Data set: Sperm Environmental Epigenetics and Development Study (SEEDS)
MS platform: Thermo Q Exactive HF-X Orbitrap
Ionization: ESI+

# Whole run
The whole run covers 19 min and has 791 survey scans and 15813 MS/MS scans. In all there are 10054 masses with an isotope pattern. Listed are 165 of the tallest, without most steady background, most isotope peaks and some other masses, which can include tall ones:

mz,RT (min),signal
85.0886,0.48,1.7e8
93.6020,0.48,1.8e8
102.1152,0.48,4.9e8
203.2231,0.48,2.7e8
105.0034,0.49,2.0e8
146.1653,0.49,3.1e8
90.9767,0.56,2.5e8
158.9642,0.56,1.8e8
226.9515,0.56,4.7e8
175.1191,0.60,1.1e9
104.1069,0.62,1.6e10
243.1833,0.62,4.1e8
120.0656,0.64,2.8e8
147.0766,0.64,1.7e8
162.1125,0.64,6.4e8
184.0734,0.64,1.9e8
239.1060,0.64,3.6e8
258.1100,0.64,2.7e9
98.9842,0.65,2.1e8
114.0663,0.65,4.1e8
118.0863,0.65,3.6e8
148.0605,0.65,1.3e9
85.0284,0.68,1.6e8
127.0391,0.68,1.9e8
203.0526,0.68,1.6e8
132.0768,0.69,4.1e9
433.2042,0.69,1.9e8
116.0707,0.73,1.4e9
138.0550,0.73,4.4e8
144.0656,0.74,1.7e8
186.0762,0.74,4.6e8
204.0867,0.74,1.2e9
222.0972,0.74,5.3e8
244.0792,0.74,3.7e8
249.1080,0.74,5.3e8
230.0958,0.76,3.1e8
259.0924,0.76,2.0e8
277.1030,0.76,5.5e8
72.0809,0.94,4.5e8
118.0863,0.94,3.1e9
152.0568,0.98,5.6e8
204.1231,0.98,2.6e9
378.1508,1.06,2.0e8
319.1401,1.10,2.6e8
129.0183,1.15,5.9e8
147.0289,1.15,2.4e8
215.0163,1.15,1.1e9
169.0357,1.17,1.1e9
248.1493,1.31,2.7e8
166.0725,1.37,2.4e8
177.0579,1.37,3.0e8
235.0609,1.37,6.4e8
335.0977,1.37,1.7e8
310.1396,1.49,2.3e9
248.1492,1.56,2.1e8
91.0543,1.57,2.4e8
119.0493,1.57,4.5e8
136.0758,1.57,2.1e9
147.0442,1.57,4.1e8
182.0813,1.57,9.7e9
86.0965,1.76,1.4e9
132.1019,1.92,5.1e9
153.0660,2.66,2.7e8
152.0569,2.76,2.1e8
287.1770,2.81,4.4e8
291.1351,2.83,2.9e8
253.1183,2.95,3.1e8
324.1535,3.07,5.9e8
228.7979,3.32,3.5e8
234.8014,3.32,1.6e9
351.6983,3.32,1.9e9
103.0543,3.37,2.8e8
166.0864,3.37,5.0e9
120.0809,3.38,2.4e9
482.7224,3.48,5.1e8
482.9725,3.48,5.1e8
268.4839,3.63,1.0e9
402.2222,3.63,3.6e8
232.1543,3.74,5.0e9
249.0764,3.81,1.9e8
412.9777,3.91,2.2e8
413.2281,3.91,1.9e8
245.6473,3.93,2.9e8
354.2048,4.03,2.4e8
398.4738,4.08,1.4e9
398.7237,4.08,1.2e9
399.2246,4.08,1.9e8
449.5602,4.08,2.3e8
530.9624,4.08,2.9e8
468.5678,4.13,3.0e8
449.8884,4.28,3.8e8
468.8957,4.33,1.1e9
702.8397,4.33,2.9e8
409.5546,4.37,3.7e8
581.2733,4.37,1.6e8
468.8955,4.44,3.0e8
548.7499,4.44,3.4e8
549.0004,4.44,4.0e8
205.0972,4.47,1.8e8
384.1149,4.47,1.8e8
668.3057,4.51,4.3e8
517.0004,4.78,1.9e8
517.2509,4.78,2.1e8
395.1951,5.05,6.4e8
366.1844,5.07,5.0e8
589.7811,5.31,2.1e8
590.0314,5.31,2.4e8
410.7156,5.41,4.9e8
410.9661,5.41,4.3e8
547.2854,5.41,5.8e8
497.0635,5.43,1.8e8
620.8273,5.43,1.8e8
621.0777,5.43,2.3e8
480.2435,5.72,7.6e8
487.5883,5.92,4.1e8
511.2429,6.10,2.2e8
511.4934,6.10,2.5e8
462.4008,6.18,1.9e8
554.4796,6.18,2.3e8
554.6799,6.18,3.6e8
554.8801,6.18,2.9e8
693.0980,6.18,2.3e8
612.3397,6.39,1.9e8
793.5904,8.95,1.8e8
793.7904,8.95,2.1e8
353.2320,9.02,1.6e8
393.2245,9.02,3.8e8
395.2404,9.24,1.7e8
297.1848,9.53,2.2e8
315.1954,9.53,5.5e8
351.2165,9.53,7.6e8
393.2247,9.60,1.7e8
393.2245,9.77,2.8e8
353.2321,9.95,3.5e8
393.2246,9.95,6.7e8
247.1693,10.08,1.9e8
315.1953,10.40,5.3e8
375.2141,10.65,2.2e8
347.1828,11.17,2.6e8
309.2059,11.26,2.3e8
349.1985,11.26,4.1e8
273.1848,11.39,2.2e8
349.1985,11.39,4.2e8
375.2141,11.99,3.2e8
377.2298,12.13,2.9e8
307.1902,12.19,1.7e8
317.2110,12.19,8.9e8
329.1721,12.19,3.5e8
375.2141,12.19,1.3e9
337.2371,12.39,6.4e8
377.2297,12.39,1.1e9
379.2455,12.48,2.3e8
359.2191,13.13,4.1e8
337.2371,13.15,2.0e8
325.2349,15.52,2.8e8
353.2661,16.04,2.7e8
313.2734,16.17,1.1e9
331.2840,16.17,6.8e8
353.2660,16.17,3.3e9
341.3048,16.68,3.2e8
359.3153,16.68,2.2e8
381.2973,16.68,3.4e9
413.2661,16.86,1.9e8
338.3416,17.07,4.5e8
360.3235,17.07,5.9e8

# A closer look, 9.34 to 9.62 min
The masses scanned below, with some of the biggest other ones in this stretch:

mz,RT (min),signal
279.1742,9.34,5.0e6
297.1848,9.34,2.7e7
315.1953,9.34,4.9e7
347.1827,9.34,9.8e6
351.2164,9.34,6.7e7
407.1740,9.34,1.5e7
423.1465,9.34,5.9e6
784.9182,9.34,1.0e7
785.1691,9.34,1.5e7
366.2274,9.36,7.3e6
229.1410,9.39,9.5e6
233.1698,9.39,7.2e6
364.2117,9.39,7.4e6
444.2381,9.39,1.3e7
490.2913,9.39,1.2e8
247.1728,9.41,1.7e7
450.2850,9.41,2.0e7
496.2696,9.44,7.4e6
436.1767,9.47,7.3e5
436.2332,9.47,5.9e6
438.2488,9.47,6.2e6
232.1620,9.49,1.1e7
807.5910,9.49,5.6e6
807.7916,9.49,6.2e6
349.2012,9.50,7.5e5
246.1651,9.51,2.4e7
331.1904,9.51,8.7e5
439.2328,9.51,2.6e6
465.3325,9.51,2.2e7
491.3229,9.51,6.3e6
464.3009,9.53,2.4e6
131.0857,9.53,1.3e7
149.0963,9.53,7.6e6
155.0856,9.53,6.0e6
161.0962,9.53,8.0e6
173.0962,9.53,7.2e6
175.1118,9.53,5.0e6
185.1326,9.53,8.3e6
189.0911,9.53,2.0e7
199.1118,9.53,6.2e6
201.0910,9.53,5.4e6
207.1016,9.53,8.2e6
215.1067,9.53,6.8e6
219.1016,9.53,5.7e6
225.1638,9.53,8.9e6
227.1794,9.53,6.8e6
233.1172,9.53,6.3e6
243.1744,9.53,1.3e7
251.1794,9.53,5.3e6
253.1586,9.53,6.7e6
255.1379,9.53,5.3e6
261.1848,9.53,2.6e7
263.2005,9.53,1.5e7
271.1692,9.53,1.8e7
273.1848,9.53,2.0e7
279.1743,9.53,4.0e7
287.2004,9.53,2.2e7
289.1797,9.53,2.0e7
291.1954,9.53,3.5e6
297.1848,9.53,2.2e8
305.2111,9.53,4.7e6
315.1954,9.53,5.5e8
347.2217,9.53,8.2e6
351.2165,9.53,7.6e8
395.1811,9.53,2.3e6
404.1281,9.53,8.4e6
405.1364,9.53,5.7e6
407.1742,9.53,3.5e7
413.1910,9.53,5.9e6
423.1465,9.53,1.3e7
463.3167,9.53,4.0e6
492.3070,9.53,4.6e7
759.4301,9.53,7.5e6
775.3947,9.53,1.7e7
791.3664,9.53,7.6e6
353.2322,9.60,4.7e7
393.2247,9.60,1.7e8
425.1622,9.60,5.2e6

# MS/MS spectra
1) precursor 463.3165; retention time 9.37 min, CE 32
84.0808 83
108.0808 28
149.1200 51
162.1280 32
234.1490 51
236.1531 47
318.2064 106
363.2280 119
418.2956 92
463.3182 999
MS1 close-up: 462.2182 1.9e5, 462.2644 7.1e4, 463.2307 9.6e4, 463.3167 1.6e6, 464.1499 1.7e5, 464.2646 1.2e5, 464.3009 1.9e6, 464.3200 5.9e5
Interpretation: Ion formula probably C26H43N2O5+.
Assigned peaks:
  84.0808 C5H10N+
  108.0808 C7H10N+
  149.1200 C10H15N+•
  162.1280 C11H16N+
  234.1490 C14H20NO2+
  236.1531 C13H20N2O2+•
  318.2064 C19H28NO3+
  363.2280 C20H31N2O4+
  418.2956 C25H40NO4+ loss of CH3NO
  463.3182 C26H43N2O5+ precursor

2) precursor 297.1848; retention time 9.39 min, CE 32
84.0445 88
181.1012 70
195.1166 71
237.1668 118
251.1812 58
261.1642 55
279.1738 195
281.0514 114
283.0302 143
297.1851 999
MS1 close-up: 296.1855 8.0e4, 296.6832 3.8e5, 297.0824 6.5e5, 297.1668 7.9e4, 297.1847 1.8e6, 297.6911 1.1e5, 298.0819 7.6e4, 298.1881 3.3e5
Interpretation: Neutral losses: H2O to 279.1738, 2 H2O to 261.1642. By mass alone: 84.0445 C4H6NO+. Possible markers: 84.0445 (glutamate or glutamine fragment).

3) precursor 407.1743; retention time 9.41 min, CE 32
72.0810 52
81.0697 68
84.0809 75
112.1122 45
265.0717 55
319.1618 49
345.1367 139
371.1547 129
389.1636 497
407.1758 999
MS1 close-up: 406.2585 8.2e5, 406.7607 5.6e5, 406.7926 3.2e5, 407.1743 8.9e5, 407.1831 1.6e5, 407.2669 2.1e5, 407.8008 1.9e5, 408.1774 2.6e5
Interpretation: Neutral losses: H2O to 389.1636. By mass alone: 112.1122 C7H14N+, 84.0809 C5H10N+, 81.0697 C6H9+, 72.0810 C4H10N+. Possible markers: 84.0809 (lysine or pipecolate immonium). The spectrum may be mixed.

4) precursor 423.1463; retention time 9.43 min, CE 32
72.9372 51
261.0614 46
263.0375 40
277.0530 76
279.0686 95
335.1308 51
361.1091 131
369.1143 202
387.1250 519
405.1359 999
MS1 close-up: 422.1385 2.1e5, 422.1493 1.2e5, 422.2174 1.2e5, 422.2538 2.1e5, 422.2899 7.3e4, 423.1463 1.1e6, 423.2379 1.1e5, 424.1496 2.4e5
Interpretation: Neutral losses: H2O to 405.1359, 2 H2O to 387.1250, 3 H2O to 369.1143. Formula candidates: C16H28ClN4O5S+, score 0.15.

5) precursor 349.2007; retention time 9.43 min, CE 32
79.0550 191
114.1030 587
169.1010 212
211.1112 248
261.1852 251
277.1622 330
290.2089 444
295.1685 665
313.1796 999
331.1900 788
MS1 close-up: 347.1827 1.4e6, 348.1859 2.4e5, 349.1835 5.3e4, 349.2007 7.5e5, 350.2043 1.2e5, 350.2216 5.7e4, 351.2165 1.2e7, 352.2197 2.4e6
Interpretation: Neutral losses: H2O to 331.1900, 2 H2O to 313.1796, 3 H2O to 295.1685. By mass alone: 169.1010 C13H13+, 114.1030 C5H12N3+.

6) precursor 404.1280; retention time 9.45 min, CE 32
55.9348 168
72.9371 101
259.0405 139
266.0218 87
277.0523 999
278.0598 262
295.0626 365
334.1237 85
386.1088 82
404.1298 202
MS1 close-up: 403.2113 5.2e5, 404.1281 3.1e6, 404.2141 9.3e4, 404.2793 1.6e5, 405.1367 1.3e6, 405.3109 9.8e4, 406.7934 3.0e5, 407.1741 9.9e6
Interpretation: Likely iron adduct ion: FeC12H32N2O7S+.

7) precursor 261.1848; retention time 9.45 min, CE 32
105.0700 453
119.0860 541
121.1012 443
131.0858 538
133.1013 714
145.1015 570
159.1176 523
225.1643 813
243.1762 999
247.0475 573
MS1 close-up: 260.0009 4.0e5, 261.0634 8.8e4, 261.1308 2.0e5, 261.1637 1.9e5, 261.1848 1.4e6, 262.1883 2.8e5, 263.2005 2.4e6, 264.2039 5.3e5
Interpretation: Neutral losses: 2 H2O to 225.1643. By mass alone: 159.1176 C12H15+, 145.1015 C11H13+, 133.1013 C10H13+, 131.0858 C10H11+, 121.1012 C9H13+, 119.0860 C9H11+, 105.0700 C8H9+.

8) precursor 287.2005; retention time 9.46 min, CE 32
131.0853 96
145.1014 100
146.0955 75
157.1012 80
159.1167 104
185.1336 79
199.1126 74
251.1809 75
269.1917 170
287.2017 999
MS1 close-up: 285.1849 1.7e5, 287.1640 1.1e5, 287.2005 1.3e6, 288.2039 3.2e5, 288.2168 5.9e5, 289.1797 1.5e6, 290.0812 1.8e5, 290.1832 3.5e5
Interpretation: The ion is C19H27O2+.
Assigned peaks:
  131.0853 C10H11+
  145.1014 C11H13+
  157.1012 C12H13+
  159.1167 C12H15+
  185.1336 C14H17+
  199.1126 C14H15O+ loss of C5H12O
  287.2017 C19H27O2+ precursor

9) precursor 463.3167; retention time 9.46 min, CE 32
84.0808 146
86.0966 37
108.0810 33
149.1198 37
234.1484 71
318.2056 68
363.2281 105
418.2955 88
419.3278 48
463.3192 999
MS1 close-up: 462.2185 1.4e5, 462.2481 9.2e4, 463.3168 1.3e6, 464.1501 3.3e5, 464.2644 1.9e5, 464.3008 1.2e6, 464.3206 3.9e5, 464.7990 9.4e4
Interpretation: Ion formula probably C26H43N2O5+.
Assigned peaks:
  84.0808 C5H10N+
  86.0966 C5H12N+
  108.0810 C7H10N+
  149.1198 C10H15N+•
  234.1484 C14H20NO2+
  318.2056 C19H28NO3+
  363.2281 C20H31N2O4+
  418.2955 C25H40NO4+ loss of CH3NO
  419.3278 C25H43N2O3+ loss of CO2
  463.3192 C26H43N2O5+ precursor

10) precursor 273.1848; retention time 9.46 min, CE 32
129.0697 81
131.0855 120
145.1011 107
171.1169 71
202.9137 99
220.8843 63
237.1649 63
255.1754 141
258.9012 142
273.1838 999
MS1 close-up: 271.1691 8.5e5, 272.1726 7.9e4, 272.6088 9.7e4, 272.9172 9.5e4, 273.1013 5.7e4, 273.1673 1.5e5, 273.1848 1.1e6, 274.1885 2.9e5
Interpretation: The ion is C18H25O2+.
Assigned peaks:
  129.0697 C10H9+
  131.0855 C10H11+
  145.1011 C11H13+
  171.1169 C13H15+
  237.1649 C18H21+ loss of 2 H2O
  255.1754 C18H23O+ loss of H2O
  273.1838 C18H25O2+ precursor

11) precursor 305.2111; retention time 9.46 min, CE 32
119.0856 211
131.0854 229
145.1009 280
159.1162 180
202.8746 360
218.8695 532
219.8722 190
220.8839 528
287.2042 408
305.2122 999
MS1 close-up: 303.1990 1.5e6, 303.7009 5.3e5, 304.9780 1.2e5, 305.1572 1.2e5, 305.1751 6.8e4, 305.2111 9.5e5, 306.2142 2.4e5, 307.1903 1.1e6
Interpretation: Ion formula probably C19H29O3+.

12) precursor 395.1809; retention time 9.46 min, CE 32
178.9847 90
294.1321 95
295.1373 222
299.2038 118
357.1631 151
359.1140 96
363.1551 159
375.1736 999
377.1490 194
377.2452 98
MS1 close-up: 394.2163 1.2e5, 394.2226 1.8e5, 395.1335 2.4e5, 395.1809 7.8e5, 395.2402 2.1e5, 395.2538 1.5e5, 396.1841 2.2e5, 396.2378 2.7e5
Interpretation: Neutral losses: CH4O to 363.1551.

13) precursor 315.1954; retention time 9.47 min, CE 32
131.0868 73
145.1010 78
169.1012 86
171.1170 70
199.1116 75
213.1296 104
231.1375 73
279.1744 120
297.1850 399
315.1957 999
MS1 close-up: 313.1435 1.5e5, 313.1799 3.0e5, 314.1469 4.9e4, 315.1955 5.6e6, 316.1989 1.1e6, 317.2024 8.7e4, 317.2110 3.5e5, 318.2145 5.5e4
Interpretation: The ion is C20H27O3+.
Assigned peaks:
  145.1010 C11H13+
  169.1012 C13H13+
  171.1170 C13H15+
  199.1116 C14H15O+
  231.1375 C15H19O2+ loss of C5H8O
  279.1744 C20H23O+ loss of 2 H2O
  297.1850 C20H25O2+ loss of H2O
  315.1957 C20H27O3+ precursor

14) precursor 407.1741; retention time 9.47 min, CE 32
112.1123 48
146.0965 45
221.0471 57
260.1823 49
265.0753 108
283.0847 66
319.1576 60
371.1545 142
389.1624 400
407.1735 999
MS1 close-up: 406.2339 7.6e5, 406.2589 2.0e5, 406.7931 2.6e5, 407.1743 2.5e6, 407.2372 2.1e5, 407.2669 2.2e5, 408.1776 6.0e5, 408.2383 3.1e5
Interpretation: By mass alone: 146.0965 C10H12N+, 112.1123 C7H14N+.

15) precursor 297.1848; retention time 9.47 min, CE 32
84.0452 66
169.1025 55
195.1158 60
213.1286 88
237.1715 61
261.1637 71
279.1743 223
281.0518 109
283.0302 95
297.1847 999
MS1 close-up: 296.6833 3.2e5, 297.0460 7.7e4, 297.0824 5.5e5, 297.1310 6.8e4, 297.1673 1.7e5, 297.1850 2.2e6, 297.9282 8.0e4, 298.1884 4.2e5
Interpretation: Appears at about the same time as scan 13, and the two masses fit one molecule, C20H26O3, as [M+H]+ there and [M+H-H2O]+ here. So this ion is probably C20H25O2+.
Assigned peaks:
  213.1286 C15H17O+ loss of C5H8O
  261.1637 C20H21+ loss of 2 H2O
  279.1743 C20H23O+ loss of H2O
  297.1847 C20H25O2+ precursor

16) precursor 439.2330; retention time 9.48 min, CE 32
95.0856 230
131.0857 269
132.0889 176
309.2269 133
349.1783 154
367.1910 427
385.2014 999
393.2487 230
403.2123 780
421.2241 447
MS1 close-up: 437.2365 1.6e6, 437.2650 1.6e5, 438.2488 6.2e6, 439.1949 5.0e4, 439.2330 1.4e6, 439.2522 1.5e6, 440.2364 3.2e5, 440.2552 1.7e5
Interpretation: Likely formula C23H34O8 ([M+H]+, ion C23H35O8+). The spectrum may be mixed.
Assigned peaks:
  95.0856 C7H11+
  131.0857 C10H11+
  367.1910 C23H27O4+
  385.2014 C23H29O5+ loss of 3 H2O
  403.2123 C23H31O6+ loss of 2 H2O

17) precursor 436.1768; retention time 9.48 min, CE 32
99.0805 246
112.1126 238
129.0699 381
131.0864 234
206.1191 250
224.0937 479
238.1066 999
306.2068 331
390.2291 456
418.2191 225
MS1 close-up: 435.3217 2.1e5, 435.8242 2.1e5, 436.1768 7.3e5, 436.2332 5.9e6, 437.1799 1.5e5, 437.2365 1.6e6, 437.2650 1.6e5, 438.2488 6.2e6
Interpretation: By mass alone: 129.0699 C10H9+, 112.1126 C7H14N+, 99.0805 C6H11O+. The spectrum may be mixed.

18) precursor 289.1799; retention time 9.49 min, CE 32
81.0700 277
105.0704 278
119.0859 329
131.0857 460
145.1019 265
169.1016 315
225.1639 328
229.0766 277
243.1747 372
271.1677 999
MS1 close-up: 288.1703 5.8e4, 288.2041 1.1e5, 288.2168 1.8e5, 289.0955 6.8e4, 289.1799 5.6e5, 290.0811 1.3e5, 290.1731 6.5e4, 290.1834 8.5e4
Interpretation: Neutral losses: CH2O2 to 243.1747, CH2O2 + H2O to 225.1639. By mass alone: 169.1016 C13H13+, 131.0857 C10H11+, 119.0859 C9H11+, 105.0704 C8H9+, 81.0700 C6H9+.

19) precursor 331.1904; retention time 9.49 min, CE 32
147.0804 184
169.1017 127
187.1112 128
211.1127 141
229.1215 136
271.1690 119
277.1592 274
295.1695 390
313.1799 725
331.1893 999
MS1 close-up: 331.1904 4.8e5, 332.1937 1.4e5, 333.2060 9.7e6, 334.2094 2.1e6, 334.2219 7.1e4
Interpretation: The ion is C20H27O4+.
Assigned peaks:
  147.0804 C10H11O+
  169.1017 C13H13+
  187.1112 C13H15O+
  211.1127 C15H15O+
  271.1690 C18H23O2+ loss of C2H4O2
  277.1592 C20H21O+ loss of 3 H2O
  295.1695 C20H23O2+ loss of 2 H2O
  313.1799 C20H25O3+ loss of H2O
  331.1893 C20H27O4+ precursor

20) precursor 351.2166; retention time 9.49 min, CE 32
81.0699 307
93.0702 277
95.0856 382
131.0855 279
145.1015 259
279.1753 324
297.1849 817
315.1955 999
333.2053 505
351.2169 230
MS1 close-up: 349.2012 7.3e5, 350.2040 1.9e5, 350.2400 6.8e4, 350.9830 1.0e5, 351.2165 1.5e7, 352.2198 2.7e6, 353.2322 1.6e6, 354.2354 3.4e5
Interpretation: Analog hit: dinoprost | CCCCCC(O)C=CC1C(O)CC(O)C1CC=CCCCC(=O)O | [M+H-H2O]+ | delta +13.9793 | +O -H2. Ion formula C20H31O5+. The scaffold is a hypothesis.
Assigned peaks:
  81.0699 C6H9+
  93.0702 C7H9+
  95.0856 C7H11+
  131.0855 C10H11+
  145.1015 C11H13+
  297.1849 C20H25O2+ loss of 3 H2O
  315.1955 C20H27O3+ loss of 2 H2O
  333.2053 C20H29O4+ loss of H2O
  351.2169 C20H31O5+ precursor

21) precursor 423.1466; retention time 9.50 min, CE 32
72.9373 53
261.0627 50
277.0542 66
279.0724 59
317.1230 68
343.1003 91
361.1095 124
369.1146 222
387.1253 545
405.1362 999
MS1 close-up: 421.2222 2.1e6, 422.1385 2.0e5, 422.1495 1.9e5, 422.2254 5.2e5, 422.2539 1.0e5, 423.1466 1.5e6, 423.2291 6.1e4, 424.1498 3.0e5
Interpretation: Neutral losses: H2O to 405.1362, 2 H2O to 387.1253, 3 H2O to 369.1146.

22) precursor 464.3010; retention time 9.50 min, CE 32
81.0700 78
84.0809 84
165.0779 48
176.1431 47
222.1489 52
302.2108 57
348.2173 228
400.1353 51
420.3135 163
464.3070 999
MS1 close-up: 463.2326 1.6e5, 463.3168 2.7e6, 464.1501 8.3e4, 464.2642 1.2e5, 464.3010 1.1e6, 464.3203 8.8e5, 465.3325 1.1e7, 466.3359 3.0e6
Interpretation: By mass alone: 84.0809 C5H10N+, 81.0700 C6H9+. Possible markers: 84.0809 (lysine or pipecolate immonium).

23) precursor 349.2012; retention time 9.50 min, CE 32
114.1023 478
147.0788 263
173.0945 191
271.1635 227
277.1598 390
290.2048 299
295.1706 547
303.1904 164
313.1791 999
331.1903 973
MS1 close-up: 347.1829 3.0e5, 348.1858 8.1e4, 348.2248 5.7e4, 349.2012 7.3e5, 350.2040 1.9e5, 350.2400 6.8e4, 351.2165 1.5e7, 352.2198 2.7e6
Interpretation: Neutral losses: H2O to 331.1903, 3 H2O to 295.1706. By mass alone: 114.1023 C5H12N3+.

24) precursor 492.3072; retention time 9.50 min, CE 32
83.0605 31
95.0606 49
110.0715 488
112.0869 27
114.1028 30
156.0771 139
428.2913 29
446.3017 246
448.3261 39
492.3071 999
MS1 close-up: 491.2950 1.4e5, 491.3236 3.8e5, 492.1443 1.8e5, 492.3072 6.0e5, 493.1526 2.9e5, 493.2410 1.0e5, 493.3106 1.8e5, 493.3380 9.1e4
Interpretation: Likely formula C26H41N3O6 ([M+H]+, ion C26H42N3O6+). Class: Carboxylic acids and derivatives.
Assigned peaks:
  83.0605 C4H7N2+
  95.0606 C5H7N2+
  110.0715 C5H8N3+
  112.0869 C5H10N3+
  114.1028 C5H12N3+
  156.0771 C6H10N3O2+
  428.2913 C25H38N3O3+ loss of CH2O2 + H2O
  446.3017 C25H40N3O4+ loss of CH2O2
  492.3071 C26H42N3O6+ precursor
Structure candidates for C26H41N3O6 [M+H]+, most likely first:
  CCCCCC(O)C=CC1C(O)CC(=O)C1CCCCCCC(=O)NC(Cc1cnc[nH]1)C(=O)O (in silico) (0.13)
  CCCCCC(O)C=CC1C2CC(OO2)C1CCCCCCC(=O)NC(Cc1cnc[nH]1)C(=O)O (in silico) (0.03)
  none of these (0.84)

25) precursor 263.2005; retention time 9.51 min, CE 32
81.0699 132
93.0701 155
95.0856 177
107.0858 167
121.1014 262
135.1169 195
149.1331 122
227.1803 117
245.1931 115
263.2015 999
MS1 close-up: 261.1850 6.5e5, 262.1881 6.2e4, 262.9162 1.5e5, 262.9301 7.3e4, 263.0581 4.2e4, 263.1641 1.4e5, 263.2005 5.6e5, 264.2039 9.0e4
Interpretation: The ion is C17H27O2+.
Assigned peaks:
  81.0699 C6H9+
  93.0701 C7H9+
  95.0856 C7H11+
  107.0858 C8H11+
  121.1014 C9H13+
  135.1169 C10H15+
  149.1331 C11H17+
  227.1803 C17H23+ loss of 2 H2O
  263.2015 C17H27O2+ precursor

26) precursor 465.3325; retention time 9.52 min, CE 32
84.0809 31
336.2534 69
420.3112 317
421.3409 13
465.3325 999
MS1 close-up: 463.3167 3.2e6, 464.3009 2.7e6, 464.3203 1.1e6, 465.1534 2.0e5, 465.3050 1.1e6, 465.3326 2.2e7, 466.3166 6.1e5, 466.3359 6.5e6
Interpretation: Ion formula probably C26H45N2O5+.
Assigned peaks:
  84.0809 C5H10N+
  336.2534 C20H34NO3+
  420.3112 C25H42NO4+ loss of CH3NO
  465.3325 C26H45N2O5+ precursor

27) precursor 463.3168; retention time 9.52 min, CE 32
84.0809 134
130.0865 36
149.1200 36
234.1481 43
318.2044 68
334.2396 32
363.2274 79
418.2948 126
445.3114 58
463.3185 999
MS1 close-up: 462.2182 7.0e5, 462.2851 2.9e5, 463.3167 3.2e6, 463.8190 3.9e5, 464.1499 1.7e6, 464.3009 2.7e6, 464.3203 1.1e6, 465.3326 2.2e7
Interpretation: Ion formula probably C26H43N2O5+.
Assigned peaks:
  84.0809 C5H10N+
  130.0865 C6H12NO2+
  149.1200 C10H15N+•
  334.2396 C23H30N2+•
  363.2274 C20H31N2O4+
  418.2948 C25H40NO4+ loss of CH3NO
  463.3185 C26H43N2O5+ precursor

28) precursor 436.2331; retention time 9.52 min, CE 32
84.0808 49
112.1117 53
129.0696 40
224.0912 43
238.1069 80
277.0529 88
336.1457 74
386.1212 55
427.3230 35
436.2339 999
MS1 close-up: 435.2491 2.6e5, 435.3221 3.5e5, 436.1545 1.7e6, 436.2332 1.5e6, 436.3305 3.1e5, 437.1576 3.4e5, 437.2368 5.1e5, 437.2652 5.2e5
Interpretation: Ion formula probably C23H34NO7+. The spectrum may be mixed.
Assigned peaks:
  84.0808 C5H10N+
  112.1117 C7H14N+
  129.0696 C10H9+
  224.0912 C11H14NO4+
  238.1069 C12H16NO4+
  336.1457 C17H22NO6+
  436.2339 C23H34NO7+ precursor
Structure candidates for C23H33NO7 [M+H]+, most likely first:
  COC1C2OC=CC2C(OC(C)C(=O)OCCN2CCCCC2)C2C(=O)C=C(C)OC12 (0.21)
  none of these (0.79)

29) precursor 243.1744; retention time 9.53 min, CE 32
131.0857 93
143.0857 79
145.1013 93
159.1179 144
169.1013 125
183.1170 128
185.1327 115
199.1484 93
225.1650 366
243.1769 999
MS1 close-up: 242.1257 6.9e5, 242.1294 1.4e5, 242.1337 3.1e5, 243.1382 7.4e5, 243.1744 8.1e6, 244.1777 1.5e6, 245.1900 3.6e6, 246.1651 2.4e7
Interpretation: Neutral losses: H2O to 225.1650. By mass alone: 169.1013 C13H13+, 145.1013 C11H13+, 143.0857 C11H11+, 131.0857 C10H11+.

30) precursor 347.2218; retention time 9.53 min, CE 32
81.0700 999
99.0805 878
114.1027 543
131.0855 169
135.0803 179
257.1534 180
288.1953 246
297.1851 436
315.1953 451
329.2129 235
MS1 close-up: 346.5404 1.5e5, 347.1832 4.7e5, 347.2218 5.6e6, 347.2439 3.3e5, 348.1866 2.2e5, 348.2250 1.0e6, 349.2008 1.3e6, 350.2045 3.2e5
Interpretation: Neutral losses: CH4O to 315.1953. By mass alone: 135.0803 C9H11O+, 131.0855 C10H11+, 114.1027 C5H12N3+, 99.0805 C6H11O+, 81.0700 C6H9+.

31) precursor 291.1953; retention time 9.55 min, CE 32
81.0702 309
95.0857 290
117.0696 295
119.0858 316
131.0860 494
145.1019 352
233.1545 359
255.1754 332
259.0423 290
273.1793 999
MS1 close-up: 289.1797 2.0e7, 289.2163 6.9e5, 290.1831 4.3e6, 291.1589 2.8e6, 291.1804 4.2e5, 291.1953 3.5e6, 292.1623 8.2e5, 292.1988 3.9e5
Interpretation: Neutral losses: 2 H2O to 255.1754. By mass alone: 145.1019 C11H13+, 131.0860 C10H11+, 119.0858 C9H11+, 117.0696 C9H9+, 95.0857 C7H11+, 81.0702 C6H9+.

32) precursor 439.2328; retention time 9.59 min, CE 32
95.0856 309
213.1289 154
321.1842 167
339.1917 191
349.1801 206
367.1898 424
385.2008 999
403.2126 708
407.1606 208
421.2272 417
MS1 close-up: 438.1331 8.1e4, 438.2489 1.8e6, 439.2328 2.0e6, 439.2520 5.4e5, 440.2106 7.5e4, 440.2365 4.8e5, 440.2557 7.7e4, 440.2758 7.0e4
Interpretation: Likely formula C23H34O8 ([M+H]+, ion C23H35O8+).
Assigned peaks:
  95.0856 C7H11+
  321.1842 C22H25O2+
  349.1801 C23H25O3+
  367.1898 C23H27O4+
  385.2008 C23H29O5+ loss of 3 H2O
  403.2126 C23H31O6+ loss of 2 H2O

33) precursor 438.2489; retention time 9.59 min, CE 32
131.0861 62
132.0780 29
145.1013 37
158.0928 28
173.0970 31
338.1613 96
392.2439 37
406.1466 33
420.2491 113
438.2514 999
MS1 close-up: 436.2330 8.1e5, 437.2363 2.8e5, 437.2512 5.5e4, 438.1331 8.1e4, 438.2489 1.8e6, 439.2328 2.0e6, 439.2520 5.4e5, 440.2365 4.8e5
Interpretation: Ion formula probably C23H36NO7+. Another ion of the same compound would help confirm this.
Assigned peaks:
  131.0861 C10H11+
  145.1013 C11H13+
  173.0970 C12H13O+
  338.1613 C17H24NO6+
  392.2439 C22H34NO5+ loss of CH2O2
  438.2514 C23H36NO7+ precursor

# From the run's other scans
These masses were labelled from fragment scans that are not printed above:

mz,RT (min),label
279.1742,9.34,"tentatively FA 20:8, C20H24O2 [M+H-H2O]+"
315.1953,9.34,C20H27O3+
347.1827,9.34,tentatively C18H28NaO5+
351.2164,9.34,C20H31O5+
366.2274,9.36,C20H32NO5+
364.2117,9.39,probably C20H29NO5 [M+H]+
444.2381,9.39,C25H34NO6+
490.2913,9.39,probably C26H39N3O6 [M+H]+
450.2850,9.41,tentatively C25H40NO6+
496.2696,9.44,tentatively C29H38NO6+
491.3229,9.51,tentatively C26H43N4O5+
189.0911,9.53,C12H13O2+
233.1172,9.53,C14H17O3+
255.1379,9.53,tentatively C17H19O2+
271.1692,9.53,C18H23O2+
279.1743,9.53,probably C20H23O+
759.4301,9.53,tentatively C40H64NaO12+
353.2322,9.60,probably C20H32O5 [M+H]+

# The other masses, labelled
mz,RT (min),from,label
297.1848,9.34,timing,probably [M+H]+ of the molecule that gives 279.1742 (tentatively FA 20:8)
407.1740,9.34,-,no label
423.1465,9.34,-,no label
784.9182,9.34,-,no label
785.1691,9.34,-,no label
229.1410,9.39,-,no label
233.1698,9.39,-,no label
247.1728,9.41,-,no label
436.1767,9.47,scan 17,no label
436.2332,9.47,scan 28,tentatively C23H34NO7+ (the spectrum may be mixed)
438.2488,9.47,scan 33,tentatively C23H36NO7+
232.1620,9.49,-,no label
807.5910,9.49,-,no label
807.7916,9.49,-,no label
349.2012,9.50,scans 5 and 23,no label
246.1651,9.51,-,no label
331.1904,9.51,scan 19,C20H27O4+
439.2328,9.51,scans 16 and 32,probably C23H34O8 [M+H]+ (the spectrum may be mixed)
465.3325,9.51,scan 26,tentatively C26H45N2O5+
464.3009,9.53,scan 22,no label
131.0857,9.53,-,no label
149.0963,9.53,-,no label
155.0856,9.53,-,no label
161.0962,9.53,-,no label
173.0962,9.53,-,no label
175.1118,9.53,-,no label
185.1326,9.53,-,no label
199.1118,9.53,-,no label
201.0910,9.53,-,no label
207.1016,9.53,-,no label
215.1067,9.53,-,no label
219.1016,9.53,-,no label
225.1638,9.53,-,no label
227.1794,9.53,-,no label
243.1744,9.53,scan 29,no label
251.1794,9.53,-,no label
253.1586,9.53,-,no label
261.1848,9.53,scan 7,no label
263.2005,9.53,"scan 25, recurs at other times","C17H27O2+ (perhaps background, or a peak's tail)"
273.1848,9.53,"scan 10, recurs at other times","C18H25O2+ (perhaps background, or a peak's tail)"
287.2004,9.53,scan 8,C19H27O2+
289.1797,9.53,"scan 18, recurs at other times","no label (perhaps background, or a peak's tail)"
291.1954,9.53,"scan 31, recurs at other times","no label (perhaps background, or a peak's tail)"
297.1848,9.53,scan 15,C20H25O2+
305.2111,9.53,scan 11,tentatively C19H29O3+
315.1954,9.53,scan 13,C20H27O3+
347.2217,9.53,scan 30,no label
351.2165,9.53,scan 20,C20H31O5+
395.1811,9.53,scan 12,no label
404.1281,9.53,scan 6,probably an iron adduct ion
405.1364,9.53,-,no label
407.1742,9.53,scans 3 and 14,no label
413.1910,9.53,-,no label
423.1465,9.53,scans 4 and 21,no label
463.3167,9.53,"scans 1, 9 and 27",tentatively C26H43N2O5+
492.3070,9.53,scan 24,probably C26H41N3O6 [M+H]+
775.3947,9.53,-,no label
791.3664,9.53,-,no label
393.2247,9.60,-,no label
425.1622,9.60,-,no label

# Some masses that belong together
- At 9.34 min, 2 masses probably come from one molecule, tentatively FA 20:8 (C20H24O2): 279.1742 [M+H-H2O]+ and 297.1848 [M+H]+.